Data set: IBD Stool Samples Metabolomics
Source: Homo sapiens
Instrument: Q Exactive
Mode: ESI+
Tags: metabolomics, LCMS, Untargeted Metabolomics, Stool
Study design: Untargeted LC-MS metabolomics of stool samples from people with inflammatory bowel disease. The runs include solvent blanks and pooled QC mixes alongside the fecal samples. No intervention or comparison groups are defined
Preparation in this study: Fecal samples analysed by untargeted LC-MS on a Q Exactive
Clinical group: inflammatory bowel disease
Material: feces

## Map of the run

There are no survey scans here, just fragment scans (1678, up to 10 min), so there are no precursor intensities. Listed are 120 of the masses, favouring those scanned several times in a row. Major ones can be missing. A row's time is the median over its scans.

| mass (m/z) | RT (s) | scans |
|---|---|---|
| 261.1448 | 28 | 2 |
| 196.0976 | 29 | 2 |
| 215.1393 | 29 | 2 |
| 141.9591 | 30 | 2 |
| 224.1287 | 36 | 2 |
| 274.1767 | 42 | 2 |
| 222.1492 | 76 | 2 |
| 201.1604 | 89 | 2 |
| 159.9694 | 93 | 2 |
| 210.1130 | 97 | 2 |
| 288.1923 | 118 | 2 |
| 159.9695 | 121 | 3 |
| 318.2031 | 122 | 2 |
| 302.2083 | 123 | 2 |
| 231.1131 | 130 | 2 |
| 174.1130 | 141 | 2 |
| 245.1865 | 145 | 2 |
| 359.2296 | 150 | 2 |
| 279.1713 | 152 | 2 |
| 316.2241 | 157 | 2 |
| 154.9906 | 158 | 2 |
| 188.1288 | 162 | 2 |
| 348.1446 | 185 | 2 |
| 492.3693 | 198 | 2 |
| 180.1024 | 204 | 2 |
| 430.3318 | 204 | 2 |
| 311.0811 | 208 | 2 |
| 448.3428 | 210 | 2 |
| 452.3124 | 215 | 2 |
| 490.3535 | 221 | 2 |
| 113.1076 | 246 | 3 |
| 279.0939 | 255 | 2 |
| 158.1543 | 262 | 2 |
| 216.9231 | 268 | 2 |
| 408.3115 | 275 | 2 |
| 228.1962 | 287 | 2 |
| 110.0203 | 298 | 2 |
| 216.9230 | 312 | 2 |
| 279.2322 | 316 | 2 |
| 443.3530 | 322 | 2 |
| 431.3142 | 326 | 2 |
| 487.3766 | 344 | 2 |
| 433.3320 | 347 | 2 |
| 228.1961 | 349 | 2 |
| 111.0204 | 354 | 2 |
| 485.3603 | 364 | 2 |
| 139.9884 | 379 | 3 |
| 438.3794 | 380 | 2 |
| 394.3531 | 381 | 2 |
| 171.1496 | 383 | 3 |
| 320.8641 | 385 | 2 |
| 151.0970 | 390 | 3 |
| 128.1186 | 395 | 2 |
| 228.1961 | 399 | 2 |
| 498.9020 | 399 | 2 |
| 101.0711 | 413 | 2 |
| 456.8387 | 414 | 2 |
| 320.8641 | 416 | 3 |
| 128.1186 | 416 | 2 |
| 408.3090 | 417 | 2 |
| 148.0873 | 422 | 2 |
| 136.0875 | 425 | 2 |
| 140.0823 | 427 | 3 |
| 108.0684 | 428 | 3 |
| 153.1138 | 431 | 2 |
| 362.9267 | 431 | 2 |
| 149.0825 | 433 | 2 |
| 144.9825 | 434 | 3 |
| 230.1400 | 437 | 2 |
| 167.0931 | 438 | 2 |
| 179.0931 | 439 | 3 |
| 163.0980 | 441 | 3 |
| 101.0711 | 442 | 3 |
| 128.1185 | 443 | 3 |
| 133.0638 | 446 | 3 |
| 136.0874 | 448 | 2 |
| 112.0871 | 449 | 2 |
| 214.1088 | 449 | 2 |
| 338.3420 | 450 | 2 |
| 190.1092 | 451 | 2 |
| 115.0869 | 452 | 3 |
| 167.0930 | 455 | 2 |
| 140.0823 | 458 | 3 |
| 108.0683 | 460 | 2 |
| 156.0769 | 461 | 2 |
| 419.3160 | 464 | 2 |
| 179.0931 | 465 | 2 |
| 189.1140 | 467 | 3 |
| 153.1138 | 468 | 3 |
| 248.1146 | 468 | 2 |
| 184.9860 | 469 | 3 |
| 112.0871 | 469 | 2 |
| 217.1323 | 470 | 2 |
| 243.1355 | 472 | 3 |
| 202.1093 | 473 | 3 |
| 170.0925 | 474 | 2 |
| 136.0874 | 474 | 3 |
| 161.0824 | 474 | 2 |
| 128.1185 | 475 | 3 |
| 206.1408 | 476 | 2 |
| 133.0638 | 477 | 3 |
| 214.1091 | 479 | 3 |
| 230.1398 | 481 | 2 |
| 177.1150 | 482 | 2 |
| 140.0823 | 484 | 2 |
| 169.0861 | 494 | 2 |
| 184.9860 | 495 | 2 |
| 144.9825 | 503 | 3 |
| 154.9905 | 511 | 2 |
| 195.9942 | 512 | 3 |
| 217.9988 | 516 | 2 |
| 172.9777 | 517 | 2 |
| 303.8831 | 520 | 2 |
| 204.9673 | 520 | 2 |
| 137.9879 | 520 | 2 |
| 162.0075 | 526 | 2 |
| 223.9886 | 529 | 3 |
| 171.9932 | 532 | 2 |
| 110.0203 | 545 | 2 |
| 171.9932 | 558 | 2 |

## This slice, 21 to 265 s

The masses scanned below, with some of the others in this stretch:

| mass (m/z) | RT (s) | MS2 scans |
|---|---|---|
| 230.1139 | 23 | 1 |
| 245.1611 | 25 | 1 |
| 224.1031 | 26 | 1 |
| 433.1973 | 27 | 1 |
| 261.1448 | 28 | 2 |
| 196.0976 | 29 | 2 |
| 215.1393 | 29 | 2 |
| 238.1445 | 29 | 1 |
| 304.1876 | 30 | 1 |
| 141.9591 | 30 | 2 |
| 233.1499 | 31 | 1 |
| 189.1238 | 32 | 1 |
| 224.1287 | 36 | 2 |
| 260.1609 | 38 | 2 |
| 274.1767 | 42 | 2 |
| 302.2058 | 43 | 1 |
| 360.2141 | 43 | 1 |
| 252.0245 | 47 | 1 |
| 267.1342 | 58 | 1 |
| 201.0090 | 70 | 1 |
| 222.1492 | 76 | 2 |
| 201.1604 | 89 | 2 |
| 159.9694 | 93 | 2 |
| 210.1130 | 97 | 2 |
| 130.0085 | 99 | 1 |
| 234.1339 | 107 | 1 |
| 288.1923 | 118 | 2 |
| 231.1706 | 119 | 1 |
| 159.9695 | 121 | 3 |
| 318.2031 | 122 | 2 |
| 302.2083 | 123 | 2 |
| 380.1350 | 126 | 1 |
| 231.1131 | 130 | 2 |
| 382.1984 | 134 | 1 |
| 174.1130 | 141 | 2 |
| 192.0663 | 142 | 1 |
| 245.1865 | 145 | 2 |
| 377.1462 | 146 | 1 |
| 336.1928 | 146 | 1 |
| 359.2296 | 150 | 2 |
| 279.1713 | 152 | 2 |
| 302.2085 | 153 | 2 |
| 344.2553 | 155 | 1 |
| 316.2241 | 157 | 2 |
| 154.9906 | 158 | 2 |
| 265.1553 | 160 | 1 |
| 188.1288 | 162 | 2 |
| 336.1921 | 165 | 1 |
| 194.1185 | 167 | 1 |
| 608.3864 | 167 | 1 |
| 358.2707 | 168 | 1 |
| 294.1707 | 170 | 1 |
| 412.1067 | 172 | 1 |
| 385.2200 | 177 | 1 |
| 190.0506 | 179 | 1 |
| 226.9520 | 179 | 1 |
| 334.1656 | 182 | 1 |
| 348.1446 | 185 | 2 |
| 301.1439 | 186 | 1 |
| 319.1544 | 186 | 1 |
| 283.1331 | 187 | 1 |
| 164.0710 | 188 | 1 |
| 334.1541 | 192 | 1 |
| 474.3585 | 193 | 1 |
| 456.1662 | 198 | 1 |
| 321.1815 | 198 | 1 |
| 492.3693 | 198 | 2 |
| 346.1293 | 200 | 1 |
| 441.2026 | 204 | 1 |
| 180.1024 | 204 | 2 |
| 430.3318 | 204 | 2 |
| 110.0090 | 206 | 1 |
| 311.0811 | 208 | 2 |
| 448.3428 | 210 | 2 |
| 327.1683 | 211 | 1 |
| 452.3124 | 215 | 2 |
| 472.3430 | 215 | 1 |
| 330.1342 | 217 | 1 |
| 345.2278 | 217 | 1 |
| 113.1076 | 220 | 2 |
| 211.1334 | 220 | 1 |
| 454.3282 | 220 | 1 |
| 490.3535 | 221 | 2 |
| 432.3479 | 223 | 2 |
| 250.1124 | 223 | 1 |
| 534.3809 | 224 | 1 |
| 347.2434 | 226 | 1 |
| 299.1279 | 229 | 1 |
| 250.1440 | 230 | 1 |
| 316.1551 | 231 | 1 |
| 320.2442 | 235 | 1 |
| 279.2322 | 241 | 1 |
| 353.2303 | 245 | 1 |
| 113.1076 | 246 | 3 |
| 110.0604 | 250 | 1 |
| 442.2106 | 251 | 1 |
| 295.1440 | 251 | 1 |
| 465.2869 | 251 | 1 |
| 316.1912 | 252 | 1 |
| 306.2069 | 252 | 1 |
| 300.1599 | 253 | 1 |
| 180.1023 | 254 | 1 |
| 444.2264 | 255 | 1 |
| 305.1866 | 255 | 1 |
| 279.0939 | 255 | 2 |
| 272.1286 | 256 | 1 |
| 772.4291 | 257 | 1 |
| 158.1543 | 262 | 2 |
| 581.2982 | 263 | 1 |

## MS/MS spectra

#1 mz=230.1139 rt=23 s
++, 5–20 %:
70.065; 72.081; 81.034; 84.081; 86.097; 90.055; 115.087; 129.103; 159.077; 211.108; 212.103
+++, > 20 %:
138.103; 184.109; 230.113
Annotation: Ion C9H16N3O4+, likely [M+H]+ of C9H15N3O4; structure open.
Peak assignments: 70.065 C4H8N+; 72.081 C4H10N+; 81.034 C5H5O+; 84.081 C5H10N+; 86.097 C5H12N+; 90.055 C3H8NO2+; 115.087 C5H11N2O+; 129.103 C6H13N2O+; 138.103 C7H12N3+ (loss of C2H4O4); 159.077 C6H11N2O3+ (loss of C3H5NO); 184.109 C8H14N3O2+ (loss of CH2O2); 212.103 C9H14N3O3+ (loss of H2O); 230.113 C9H16N3O4+ precursor

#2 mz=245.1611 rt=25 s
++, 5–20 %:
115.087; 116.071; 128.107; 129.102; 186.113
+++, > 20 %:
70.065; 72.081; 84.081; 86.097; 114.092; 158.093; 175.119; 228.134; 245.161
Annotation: Ion C10H21N4O3+, likely [M+H]+ of C10H20N4O3; structure open. Class: Carboxylic acids and derivatives.
Peak assignments: 70.065 C4H8N+; 72.081 C4H10N+; 84.081 C5H10N+; 86.097 C5H12N+; 114.092 C6H12NO+; 115.087 C5H11N2O+; 116.071 C5H10NO2+; 128.107 C7H14NO+; 129.102 C6H13N2O+; 158.093 C6H12N3O2+ (loss of C4H9NO); 175.119 C6H15N4O2+ (loss of C4H6O); 186.113 C9H16NO3+ (loss of CH5N3); 228.134 C10H18N3O3+ (loss of NH3); 245.161 C10H21N4O3+ precursor
Candidates for C10H20N4O3 [M+H]+, with the chance of each: C4:0 N-Acyl Arginine, CCCC(=O)NC(CCCNC(=N)N)C(=O)O (in silico): 0.07; CC(C)C(=O)NC(CCCNC(=N)N)C(=O)O (in silico): 0.04; none of these: 0.89

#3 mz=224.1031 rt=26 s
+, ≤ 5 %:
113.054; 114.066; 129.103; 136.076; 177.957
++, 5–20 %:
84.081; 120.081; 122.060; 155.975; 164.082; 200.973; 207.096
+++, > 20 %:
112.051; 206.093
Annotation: Ion C10H14N3O3+, likely [M+H]+ of C10H13N3O3; structure open.
Peak assignments: 84.081 C5H10N+; 112.051 C4H6N3O+; 114.066 C4H8N3O+; 120.081 C8H10N+; 122.060 C7H8NO+; 136.076 C8H10NO+ (loss of C2H4N2O2); 164.082 C8H10N3O+ (loss of C2H4O2); 206.093 C10H12N3O2+ (loss of H2O)

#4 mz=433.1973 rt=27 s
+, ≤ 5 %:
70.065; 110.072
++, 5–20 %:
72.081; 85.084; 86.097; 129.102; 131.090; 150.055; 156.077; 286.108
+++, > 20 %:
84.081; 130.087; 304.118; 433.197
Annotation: Formula candidates: C22H29N2O7+, score 0.51. Top candidate: [M+H]+ of C22H28N2O7. Under C22H29N2O7+: assigned product ions: 304.118 C16H18NO5+, 286.108 C16H16NO4+, 150.055 C8H8NO2+, 130.087 C6H12NO2+, 129.102 C6H13N2O+, 86.097 C5H12N+, 84.081 C5H10N+, 72.081 C4H10N+, 70.065 C4H8N+.

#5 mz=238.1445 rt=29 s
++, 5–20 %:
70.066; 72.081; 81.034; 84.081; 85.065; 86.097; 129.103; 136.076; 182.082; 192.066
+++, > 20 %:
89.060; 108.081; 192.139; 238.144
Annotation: Tentative composition C13H20NO3+.
Peak assignments: 70.066 C4H8N+; 72.081 C4H10N+; 81.034 C5H5O+; 84.081 C5H10N+; 85.065 C5H9O+; 86.097 C5H12N+; 108.081 C7H10N+; 136.076 C8H10NO+; 182.082 C9H12NO3+ (loss of C4H8); 192.139 C12H18NO+ (loss of CH2O2); 238.144 C13H20NO3+ precursor

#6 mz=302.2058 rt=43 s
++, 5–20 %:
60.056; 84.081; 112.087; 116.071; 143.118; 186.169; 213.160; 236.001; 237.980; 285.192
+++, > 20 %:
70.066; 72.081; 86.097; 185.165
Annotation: Low-mass fragments fit 116.071 C5H10NO2+, 112.087 C5H10N3+, 86.097 C5H12N+, 84.081 C5H10N+, 72.081 C4H10N+, 70.066 C4H8N+. Commonly read as 86.097 (leucine or isoleucine immonium), 70.066 (proline immonium), though other structures fit.

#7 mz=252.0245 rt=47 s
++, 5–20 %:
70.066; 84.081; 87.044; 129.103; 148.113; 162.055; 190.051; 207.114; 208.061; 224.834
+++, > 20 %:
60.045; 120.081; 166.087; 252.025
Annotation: No confident match or formula.

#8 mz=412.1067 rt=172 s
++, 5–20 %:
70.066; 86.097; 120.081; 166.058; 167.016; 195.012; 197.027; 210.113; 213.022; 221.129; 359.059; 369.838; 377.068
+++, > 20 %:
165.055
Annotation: Ion C18H22NO8S+, likely [M+NH4]+ of C18H18O8S; structure open.
Peak assignments: 165.055 C9H9O3+; 167.016 C8H7O2S+; 195.012 C9H7O3S+; 197.027 C9H9O3S+; 210.113 C11H16NO3+; 213.022 C9H9O4S+; 359.059 C18H15O6S+ (loss of 2 H2O + NH3)

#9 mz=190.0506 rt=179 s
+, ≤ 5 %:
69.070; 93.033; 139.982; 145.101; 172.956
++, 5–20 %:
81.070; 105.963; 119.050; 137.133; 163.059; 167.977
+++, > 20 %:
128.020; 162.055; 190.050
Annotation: Tentative composition C10H8NO3+. Another ion of the same compound would help confirm this.
Peak assignments: 119.050 C8H7O+ (loss of C2HNO2); 162.055 C9H8NO2+ (loss of CO); 190.050 C10H8NO3+ precursor

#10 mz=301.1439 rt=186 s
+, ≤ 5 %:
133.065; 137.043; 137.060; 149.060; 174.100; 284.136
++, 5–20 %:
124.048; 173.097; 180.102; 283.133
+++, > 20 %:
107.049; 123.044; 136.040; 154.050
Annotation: Ion C18H21O4+, likely [M+H]+ of C18H20O4; structure open.
Peak assignments: 107.049 C7H7O+; 123.044 C7H7O2+; 173.097 C12H13O+; 283.133 C18H19O3+ (loss of H2O)
Candidates, with the chance of each: Oc1cccc(CC2COCC2Cc2cc(O)ccc2O)c1 as [M+H]+ (in silico): 0.15; 6-Hydroxyenterodiol, OCC(Cc1cccc(O)c1)C(CO)Cc1cc(O)ccc1O as [M+H-H2O]+: 0.04; none of these: 0.81

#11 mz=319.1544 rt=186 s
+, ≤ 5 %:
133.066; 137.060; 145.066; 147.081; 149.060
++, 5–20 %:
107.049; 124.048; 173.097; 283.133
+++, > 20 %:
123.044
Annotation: [M+H]+ of C18H22O5; a weak lead is 4-Hydroxyenterodiol, OCC(Cc1cccc(O)c1)C(CO)Cc1ccc(O)c(O)c1 or something close to it. Class: Dibenzylbutane lignans.
Peak assignments: 107.049 C7H7O+; 123.044 C7H7O2+; 173.097 C12H13O+; 283.133 C18H19O3+ (loss of 2 H2O)

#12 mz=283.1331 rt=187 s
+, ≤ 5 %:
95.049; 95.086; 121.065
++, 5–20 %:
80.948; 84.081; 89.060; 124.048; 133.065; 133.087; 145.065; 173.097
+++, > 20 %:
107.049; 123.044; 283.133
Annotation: Appears at about the same time as scan 11, and together they fit one molecule, C18H22O5, as [M+H]+ there and [M+H-2H2O]+ here. From this scan alone: [M+H]+ of C18H18O3; best candidate, uncertain: Oc1ccc(C2Oc3ccc(O)cc3C3CCCC32)cc1.
Peak assignments: 95.049 C6H7O+; 95.086 C7H11+; 107.049 C7H7O+; 121.065 C8H9O+; 123.044 C7H7O2+; 133.065 C9H9O+; 145.065 C10H9O+; 173.097 C12H13O+; 283.133 C18H19O3+ precursor
Candidates for C18H18O3 [M+H]+, with the chance of each: Oc1ccc(C2Oc3ccc(O)cc3C3CCCC32)cc1: 0.58; 5,6,6a,7,8,12b-hexahydrobenzo[g]phenanthrene-2,3,10-triol, Oc1ccc2c(c1)CCC1CCc3cc(O)c(O)cc3C21: 0.07; Oc1cccc(C2Oc3ccc(O)cc3C3CCCC32)c1: 0.06; none of these: 0.29

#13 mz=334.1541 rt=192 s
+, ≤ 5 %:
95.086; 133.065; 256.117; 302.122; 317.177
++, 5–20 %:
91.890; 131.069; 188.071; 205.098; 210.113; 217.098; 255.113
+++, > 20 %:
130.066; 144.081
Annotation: C20H19N3O2, [M+H]+: O=C(O)C(Cc1c[nH]c2ccccc12)NCc1c[nH]c2ccccc12 or an isomer (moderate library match).
Peak assignments: 130.066 C9H8N+; 144.081 C10H10N+; 188.071 C11H10NO2+; 205.098 C11H13N2O2+; 217.098 C12H13N2O2+

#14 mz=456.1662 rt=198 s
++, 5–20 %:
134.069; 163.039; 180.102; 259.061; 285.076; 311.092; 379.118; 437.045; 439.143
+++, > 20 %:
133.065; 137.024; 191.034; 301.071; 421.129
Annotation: The ion is best explained as C24H26NO8+.
Peak assignments: 133.065 C9H9O+; 137.024 C7H5O3+; 163.039 C9H7O3+; 180.102 C10H14NO2+; 191.034 C10H7O4+; 259.061 C14H11O5+; 285.076 C16H13O5+; 301.071 C16H13O6+; 311.092 C18H15O5+; 379.118 C22H19O6+ (loss of C2H7NO2); 421.129 C24H21O7+ (loss of H2O + NH3)

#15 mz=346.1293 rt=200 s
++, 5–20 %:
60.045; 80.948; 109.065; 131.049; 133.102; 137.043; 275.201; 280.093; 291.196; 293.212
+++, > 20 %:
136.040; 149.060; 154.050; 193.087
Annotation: Ion C18H20NO6+, likely [M+H]+ of C18H19NO6; structure open. Class: Benzene and substituted derivatives.
Peak assignments: 60.045 C2H6NO+; 109.065 C7H9O+; 131.049 C9H7O+; 133.102 C10H13+; 136.040 C7H6NO2+; 149.060 C9H9O2+; 154.050 C7H8NO3+; 193.087 C11H13O3+

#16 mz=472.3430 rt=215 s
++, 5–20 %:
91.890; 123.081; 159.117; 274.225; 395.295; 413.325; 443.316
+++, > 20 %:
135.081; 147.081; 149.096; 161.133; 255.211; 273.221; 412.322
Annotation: Composition C29H46NO4+; not identified further.
Peak assignments: 123.081 C8H11O+; 135.081 C9H11O+; 147.081 C10H11O+; 149.096 C10H13O+; 159.117 C12H15+; 161.133 C12H17+; 255.211 C19H27+; 273.221 C19H29O+; 395.295 C27H39O2+ (loss of C2H7NO2); 412.322 C27H42NO2+ (loss of C2H4O2); 443.316 C28H43O4+ (loss of CH3N)

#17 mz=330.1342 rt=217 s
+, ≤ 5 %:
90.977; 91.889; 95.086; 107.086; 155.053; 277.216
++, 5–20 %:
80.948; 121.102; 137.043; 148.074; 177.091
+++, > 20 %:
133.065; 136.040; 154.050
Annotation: Ion C18H20NO5+, likely [M+H]+ of C18H19NO5; structure open. Class: Benzene and substituted derivatives.
Peak assignments: 107.086 C8H11+; 121.102 C9H13+; 133.065 C9H9O+; 136.040 C7H6NO2+; 154.050 C7H8NO3+; 177.091 C11H13O2+

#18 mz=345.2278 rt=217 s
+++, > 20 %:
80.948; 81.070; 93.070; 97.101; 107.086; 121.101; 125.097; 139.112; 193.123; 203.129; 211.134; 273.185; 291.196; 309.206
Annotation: Ion C18H33O6+, likely [M+H]+ of C18H32O6; structure open.
Peak assignments: 81.070 C6H9+; 93.070 C7H9+; 97.101 C7H13+; 107.086 C8H11+; 121.101 C9H13+; 125.097 C8H13O+; 139.112 C9H15O+; 203.129 C10H19O4+; 211.134 C12H19O3+; 273.185 C18H25O2+; 291.196 C18H27O3+ (loss of 3 H2O); 309.206 C18H29O4+ (loss of 2 H2O)
Candidates for C18H32O6 [M+H]+, with the chance of each: delta14-9-PhytoF, CCC(O)C=CC(O)C1CC(O)C(CCCCCCCC(=O)O)O1: 0.13; FA 18:2+4O, CCC(O)C1CC(O)C(C=CC(O)CCCCCCCC(=O)O)O1: 0.08; delta10-13-PhytoF, CCC1OC(C(O)C=CC(O)CCCCCCCC(=O)O)CC1O: 0.06; delta14-10-PhytoF, CCC(O)C=CC1OC(C(O)CCCCCCCC(=O)O)CC1O: 0.04; none of these: 0.69

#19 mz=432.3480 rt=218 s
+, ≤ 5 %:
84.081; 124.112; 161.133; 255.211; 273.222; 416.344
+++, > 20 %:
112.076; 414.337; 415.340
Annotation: [M+H]+ of C27H45NO3; a weak lead is CC1CNC2C(C)C3C(CC4C5CCC6CC(O)CCC6(C)C5CCC43C)OC2(O)C1 or something close to it. Class: Steroids and steroid derivatives.
Peak assignments: 84.081 C5H10N+; 112.076 C6H10NO+; 414.337 C27H44NO2+ (loss of H2O)
Candidates for C27H45NO3 [M+H]+, with the chance of each: CC1CNC2C(C)C3C(CC4C5CCC6CC(O)CCC6(C)C5CCC43C)OC2(O)C1: 0.35; CC1CNC2(CC1O)OC1CC3C4CCC5CC(O)CCC5(C)C4CCC3(C)C1C2C: 0.06; Peimine, CC1CCC2N(C1)CC1C3CC4C(CC(O)C5CC(O)CCC54C)C3CCC1C2(C)O: 0.03; none of these: 0.56

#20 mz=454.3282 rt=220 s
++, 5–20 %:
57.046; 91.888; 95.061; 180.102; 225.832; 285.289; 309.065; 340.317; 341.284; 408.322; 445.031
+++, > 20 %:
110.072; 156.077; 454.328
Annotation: Elutes with scan 19, and the two masses fit one molecule, C27H45NO3, as [M+H]+ there and [M+Na]+ here. From this scan alone: Composition C24H44N3O5+; not identified further.
Peak assignments: 95.061 C5H7N2+; 110.072 C5H8N3+; 156.077 C6H10N3O2+; 180.102 C10H14NO2+; 408.322 C23H42N3O3+ (loss of CH2O2); 454.328 C24H44N3O5+ precursor

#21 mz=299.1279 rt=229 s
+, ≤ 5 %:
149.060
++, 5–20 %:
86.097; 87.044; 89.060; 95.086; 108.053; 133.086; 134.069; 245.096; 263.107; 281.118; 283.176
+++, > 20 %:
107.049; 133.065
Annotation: Level 3: C18H18O4 | [M+H]+ | Enterolactone or isomer | O=C1OCC(Cc2cccc(O)c2)C1Cc1cccc(O)c1. (Lignans, neolignans and related compounds / Furanoid lignans).
Peak assignments: 107.049 C7H7O+; 133.065 C9H9O+; 149.060 C9H9O2+; 245.096 C18H13O+ (loss of 3 H2O); 263.107 C18H15O2+ (loss of 2 H2O); 281.118 C18H17O3+ (loss of H2O)

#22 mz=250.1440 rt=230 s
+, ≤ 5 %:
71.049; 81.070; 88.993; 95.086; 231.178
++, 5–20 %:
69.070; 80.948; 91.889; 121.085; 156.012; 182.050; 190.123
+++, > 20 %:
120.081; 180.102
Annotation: Composition C14H20NO3+; not identified further. Class: Carboxylic acids and derivatives.
Peak assignments: 69.070 C5H9+; 71.049 C4H7O+; 81.070 C6H9+; 95.086 C7H11+; 120.081 C8H10N+; 180.102 C10H14NO2+ (loss of C4H6O); 190.123 C12H16NO+ (loss of C2H4O2)

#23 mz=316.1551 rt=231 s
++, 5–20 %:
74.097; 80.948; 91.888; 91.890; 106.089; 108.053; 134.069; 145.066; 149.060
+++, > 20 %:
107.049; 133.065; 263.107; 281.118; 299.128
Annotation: Comes out with scan 21, and the two masses fit one molecule, C18H18O4, as [M+H]+ there and [M+NH4]+ here. So this ion is probably C18H22NO4+.
Peak assignments: 107.049 C7H7O+; 133.065 C9H9O+; 145.066 C10H9O+; 149.060 C9H9O2+; 263.107 C18H15O2+ (loss of 2 H2O + NH3); 281.118 C18H17O3+ (loss of H2O + NH3); 299.128 C18H19O4+ (loss of NH3)

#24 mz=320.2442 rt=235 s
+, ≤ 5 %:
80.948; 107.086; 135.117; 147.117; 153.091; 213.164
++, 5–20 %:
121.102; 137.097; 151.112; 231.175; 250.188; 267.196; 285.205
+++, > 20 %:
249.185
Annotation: Ion C16H34NO5+, likely [M+NH4]+ of C16H30O5; structure open.
Peak assignments: 107.086 C8H11+; 121.102 C9H13+; 137.097 C9H13O+; 147.117 C11H15+; 151.112 C10H15O+; 153.091 C9H13O2+; 231.175 C16H23O+; 249.185 C16H25O2+; 267.196 C16H27O3+ (loss of 2 H2O + NH3)

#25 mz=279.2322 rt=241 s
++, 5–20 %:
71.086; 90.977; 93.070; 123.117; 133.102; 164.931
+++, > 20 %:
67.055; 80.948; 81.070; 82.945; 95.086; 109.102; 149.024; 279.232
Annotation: Composition C18H31O2+; not identified further.

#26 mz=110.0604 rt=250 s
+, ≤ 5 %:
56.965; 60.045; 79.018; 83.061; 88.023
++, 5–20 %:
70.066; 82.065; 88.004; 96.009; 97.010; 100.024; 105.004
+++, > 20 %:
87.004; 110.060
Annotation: Tentative composition C6H8NO+. Possibly formed in the source.

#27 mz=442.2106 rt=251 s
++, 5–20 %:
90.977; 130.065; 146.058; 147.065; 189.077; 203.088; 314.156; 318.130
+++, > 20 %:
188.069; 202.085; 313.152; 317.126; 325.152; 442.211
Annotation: Ion C25H29N3NaO3+, likely [M+Na]+ of C25H29N3O3; structure open.
Peak assignments: 130.065 C9H8N+; 146.058 C7H9NNaO+; 188.069 C9H11NNaO2+; 189.077 C9H12NNaO2+•; 202.085 C10H13NNaO2+; 313.152 C16H22N2NaO3+; 317.126 C18H18N2NaO2+; 325.152 C17H22N2NaO3+; 442.211 C25H29N3NaO3+ precursor

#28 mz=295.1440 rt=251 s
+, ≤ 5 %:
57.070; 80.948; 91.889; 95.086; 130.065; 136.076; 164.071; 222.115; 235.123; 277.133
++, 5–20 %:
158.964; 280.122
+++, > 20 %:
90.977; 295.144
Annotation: Mass differences fit C2H4O2 to 235.123. Low-mass fragments fit 136.076 C8H10NO+, 130.065 C9H8N+, 95.086 C7H11+, 57.070 C4H9+.

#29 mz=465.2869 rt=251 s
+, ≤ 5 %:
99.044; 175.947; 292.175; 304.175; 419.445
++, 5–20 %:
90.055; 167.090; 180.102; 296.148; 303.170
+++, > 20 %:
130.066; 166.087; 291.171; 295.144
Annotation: Low-mass fragments fit 130.066 C9H8N+, 90.055 C3H8NO2+. Commonly read as 130.066 (indole methylene), though other structures fit. Formula candidates: C27H37N4O3+, score 0.26.

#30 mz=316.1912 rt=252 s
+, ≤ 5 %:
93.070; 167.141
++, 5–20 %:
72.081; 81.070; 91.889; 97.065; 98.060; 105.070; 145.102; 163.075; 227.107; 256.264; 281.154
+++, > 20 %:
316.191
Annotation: Tentative composition C19H26NO3+.
Peak assignments: 72.081 C4H10N+; 81.070 C6H9+; 93.070 C7H9+; 97.065 C6H9O+; 98.060 C5H8NO+; 105.070 C8H9+; 145.102 C11H13+; 163.075 C10H11O2+; 227.107 C15H15O2+ (loss of C4H11NO); 281.154 C19H21O2+ (loss of H2O + NH3); 316.191 C19H26NO3+ precursor
Candidates for C19H25NO3 [M+H]+, with the chance of each: CCNC=C1C(=O)C=C(C2C(C)C=CC3CCCCC32)OC1=O: 0.22; CC12CCC3C(CC(=NO)C4=CC(=O)CCC43C)C1CCC2=O: 0.07; CC12CCC3C(CC(=O)C4=CC(=O)CCC43C)C1CCC(=O)N2: 0.06; none of these: 0.65

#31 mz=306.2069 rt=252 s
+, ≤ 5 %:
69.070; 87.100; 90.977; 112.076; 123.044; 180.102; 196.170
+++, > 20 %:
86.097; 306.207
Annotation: Ion C18H28NO3+, likely [M+H]+ of C18H27NO3; structure open. Class: Piperidines.
Peak assignments: 86.097 C5H12N+; 112.076 C6H10NO+; 123.044 C7H7O2+; 180.102 C10H14NO2+; 306.207 C18H28NO3+ precursor
Candidates for C18H27NO3 [M+H]+, with the chance of each: O=C(CCCCCCc1ccc(O)c(O)c1)N1CCCCC1 (in silico): 0.23; none of these: 0.77

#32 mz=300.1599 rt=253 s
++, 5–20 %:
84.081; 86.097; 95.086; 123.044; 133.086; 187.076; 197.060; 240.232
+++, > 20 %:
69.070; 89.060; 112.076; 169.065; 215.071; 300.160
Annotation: Ion C18H22NO3+, likely [M+H]+ of C18H21NO3; structure open.
Peak assignments: 69.070 C5H9+; 84.081 C5H10N+; 86.097 C5H12N+; 95.086 C7H11+; 112.076 C6H10NO+; 123.044 C7H7O2+; 169.065 C12H9O+; 187.076 C12H11O2+; 197.060 C13H9O2+; 215.071 C13H11O3+ (loss of C5H11N); 300.160 C18H22NO3+ precursor
Candidates for C18H21NO3 [M+H]+, with the chance of each: O=C(C=CC=CC=Cc1ccc(O)c(O)c1)N1CCCCC1: 0.45; O=C(CC=CC=Cc1ccc2c(c1)OCO2)N1CCCCC1: 0.09; none of these: 0.46

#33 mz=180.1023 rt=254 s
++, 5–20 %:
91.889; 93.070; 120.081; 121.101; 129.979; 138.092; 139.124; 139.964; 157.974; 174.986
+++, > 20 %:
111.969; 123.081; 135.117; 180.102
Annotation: Ion C10H14NO2+, likely [M+H]+ of C10H13NO2; structure open.

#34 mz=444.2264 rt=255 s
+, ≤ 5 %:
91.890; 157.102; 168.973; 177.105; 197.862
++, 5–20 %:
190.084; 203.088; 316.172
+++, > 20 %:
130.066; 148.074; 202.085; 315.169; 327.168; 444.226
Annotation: Tentative composition C25H31N3NaO3+. Class: Indoles and derivatives.
Peak assignments: 130.066 C9H8N+; 148.074 C7H11NNaO+; 190.084 C9H13NNaO2+; 202.085 C10H13NNaO2+; 315.169 C16H24N2NaO3+; 327.168 C17H24N2NaO3+; 444.226 C25H31N3NaO3+ precursor

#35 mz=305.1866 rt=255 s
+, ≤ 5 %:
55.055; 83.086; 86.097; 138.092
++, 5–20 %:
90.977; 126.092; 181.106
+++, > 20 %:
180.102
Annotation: Formula candidates: C17H25N2O3+, score 0.69. Top candidate: [M+H]+ of C17H24N2O3. Under C17H25N2O3+: fragment formulas: 180.102 C10H14NO2+, 126.092 C7H12NO+.

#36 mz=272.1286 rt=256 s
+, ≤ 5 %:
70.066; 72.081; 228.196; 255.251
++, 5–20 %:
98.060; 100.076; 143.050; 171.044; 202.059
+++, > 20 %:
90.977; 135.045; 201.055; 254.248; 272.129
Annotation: Composition C16H18NO3+; not identified further. Class: Benzodioxoles.
Peak assignments: 70.066 C4H8N+; 98.060 C5H8NO+; 100.076 C5H10NO+; 135.045 C8H7O2+; 143.050 C10H7O+; 171.044 C11H7O2+; 201.055 C12H9O3+ (loss of C4H9N); 272.129 C16H18NO3+ precursor

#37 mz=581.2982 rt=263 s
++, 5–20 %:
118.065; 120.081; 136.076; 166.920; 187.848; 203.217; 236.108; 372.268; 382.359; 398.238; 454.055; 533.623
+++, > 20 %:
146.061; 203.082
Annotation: Low-mass fragments fit 136.076 C8H10NO+, 120.081 C8H10N+, 118.065 C8H8N+.

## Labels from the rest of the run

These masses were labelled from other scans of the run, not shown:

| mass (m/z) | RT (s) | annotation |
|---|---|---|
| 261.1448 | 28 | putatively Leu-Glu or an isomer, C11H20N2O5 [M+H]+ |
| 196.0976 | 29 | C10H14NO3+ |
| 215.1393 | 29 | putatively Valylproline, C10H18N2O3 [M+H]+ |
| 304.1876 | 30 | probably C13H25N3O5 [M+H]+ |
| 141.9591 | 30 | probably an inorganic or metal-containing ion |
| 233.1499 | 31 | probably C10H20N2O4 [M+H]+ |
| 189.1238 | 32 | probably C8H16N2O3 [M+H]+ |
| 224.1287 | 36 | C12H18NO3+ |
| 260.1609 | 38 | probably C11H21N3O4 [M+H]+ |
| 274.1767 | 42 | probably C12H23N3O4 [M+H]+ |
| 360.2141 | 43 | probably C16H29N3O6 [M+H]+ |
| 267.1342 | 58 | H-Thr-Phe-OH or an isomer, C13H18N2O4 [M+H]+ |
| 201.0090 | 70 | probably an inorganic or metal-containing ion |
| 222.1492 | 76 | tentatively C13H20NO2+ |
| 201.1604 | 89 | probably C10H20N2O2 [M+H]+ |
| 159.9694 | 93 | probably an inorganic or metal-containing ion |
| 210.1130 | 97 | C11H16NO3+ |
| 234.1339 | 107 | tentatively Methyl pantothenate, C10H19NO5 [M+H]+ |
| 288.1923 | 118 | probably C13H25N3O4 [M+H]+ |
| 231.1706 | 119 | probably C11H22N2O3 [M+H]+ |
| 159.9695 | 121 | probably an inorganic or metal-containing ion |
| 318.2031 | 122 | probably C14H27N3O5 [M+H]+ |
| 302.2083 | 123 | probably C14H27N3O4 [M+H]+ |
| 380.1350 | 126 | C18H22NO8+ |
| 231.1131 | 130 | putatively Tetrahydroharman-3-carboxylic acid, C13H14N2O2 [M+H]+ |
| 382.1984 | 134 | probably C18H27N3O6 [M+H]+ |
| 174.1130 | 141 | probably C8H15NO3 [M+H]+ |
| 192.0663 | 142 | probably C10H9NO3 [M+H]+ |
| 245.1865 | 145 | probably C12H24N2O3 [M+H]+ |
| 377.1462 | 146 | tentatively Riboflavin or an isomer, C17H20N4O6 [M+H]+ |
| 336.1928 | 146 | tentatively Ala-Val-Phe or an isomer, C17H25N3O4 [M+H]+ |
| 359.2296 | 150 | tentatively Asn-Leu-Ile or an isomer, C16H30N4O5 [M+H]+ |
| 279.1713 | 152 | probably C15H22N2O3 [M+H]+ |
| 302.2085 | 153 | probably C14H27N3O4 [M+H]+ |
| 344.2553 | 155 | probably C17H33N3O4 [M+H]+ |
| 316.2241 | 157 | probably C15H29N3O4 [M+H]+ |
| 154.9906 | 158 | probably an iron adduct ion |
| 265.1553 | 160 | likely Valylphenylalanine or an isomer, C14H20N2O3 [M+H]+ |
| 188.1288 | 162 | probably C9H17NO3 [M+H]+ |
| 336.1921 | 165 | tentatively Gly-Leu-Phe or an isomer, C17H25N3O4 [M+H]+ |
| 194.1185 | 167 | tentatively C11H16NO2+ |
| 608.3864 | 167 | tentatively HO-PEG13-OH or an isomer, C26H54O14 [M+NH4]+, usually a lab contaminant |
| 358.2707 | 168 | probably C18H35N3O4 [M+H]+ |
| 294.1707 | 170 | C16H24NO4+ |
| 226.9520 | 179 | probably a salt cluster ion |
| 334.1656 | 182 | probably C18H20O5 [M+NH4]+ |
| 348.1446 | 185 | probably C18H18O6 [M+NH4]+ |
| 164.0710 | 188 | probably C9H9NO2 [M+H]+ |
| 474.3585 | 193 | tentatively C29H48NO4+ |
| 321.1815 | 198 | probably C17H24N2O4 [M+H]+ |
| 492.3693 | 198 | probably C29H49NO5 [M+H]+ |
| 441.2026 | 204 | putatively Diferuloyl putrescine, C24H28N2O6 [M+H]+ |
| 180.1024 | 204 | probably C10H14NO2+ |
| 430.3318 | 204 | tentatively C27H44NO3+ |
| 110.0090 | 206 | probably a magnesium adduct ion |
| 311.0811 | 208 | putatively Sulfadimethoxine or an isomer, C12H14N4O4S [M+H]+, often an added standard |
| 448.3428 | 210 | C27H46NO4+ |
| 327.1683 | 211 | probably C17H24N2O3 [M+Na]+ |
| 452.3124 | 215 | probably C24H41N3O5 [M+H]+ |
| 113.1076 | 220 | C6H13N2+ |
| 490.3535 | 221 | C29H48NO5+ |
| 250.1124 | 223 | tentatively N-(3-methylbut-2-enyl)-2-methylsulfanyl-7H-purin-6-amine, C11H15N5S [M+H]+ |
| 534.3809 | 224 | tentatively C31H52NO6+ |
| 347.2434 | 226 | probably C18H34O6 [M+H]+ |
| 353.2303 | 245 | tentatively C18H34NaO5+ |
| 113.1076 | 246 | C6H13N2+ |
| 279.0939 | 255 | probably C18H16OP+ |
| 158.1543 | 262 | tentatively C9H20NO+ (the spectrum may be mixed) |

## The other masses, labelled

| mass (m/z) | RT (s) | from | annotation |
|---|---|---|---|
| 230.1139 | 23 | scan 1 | probably C9H15N3O4 [M+H]+ |
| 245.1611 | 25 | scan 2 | probably C10H20N4O3 [M+H]+ |
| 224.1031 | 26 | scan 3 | probably C10H13N3O3 [M+H]+ |
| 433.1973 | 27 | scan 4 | no label |
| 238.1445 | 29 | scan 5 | tentatively C13H20NO3+ |
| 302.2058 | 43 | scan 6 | no label |
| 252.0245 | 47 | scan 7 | no label |
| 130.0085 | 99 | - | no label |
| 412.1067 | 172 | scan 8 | probably C18H18O8S [M+NH4]+ |
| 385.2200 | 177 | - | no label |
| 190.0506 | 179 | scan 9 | tentatively C10H8NO3+ |
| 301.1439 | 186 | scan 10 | probably C18H20O4 [M+H]+ |
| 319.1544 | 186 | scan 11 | tentatively 4-Hydroxyenterodiol or an isomer, C18H22O5 [M+H]+ |
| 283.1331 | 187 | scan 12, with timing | tentatively Oc1ccc(C2Oc3ccc(O)cc3C3CCCC32)cc1, C18H18O3 [M+H]+, though it may just be [M+H-2H2O]+ of the molecule that gives 319.1544 (tentatively 4-Hydroxyenterodiol or an isomer) |
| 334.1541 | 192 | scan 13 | tentatively O=C(O)C(Cc1c[nH]c2ccccc12)NCc1c[nH]c2ccccc12 or an isomer, C20H19N3O2 [M+H]+ |
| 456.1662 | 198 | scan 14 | C24H26NO8+ |
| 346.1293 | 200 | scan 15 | probably C18H19NO6 [M+H]+ |
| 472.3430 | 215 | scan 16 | C29H46NO4+ |
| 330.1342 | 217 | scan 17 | probably C18H19NO5 [M+H]+ |
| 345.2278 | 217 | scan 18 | probably C18H32O6 [M+H]+ |
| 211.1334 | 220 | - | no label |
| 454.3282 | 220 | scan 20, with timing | C24H44N3O5+, though it may just be [M+Na]+ of the molecule that gives 432.3479 (C27H45NO3) |
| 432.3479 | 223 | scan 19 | tentatively CC1CNC2C(C)C3C(CC4C5CCC6CC(O)CCC6(C)C5CCC43C)OC2(O)C1 or an isomer, C27H45NO3 [M+H]+ |
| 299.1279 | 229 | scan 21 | tentatively Enterolactone or an isomer, C18H18O4 [M+H]+ |
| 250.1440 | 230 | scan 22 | C14H20NO3+ |
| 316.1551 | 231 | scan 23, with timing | probably [M+NH4]+ of the molecule that gives 299.1279 (tentatively Enterolactone or an isomer) |
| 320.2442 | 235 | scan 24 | probably C16H30O5 [M+NH4]+ |
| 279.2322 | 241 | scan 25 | probably C18H31O2+ |
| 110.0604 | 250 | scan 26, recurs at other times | tentatively C6H8NO+ (perhaps background, or a peak's tail) |
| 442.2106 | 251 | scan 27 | probably C25H29N3O3 [M+Na]+ |
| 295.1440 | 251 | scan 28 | no label |
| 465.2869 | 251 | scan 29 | no label |
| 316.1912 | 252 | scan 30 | tentatively C19H26NO3+ |
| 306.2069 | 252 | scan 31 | probably C18H27NO3 [M+H]+ |
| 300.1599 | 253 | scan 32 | probably C18H21NO3 [M+H]+ |
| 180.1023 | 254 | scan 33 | probably C10H13NO2 [M+H]+ |
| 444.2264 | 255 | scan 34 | tentatively C25H31N3NaO3+ |
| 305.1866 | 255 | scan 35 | no label |
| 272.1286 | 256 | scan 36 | C16H18NO3+ |
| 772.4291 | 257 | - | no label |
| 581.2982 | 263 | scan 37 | no label |

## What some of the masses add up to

- At 229 s, 2 masses probably come from one molecule, tentatively Enterolactone or an isomer (C18H18O4): 299.1279 [M+H]+ and 316.1551 [M+NH4]+.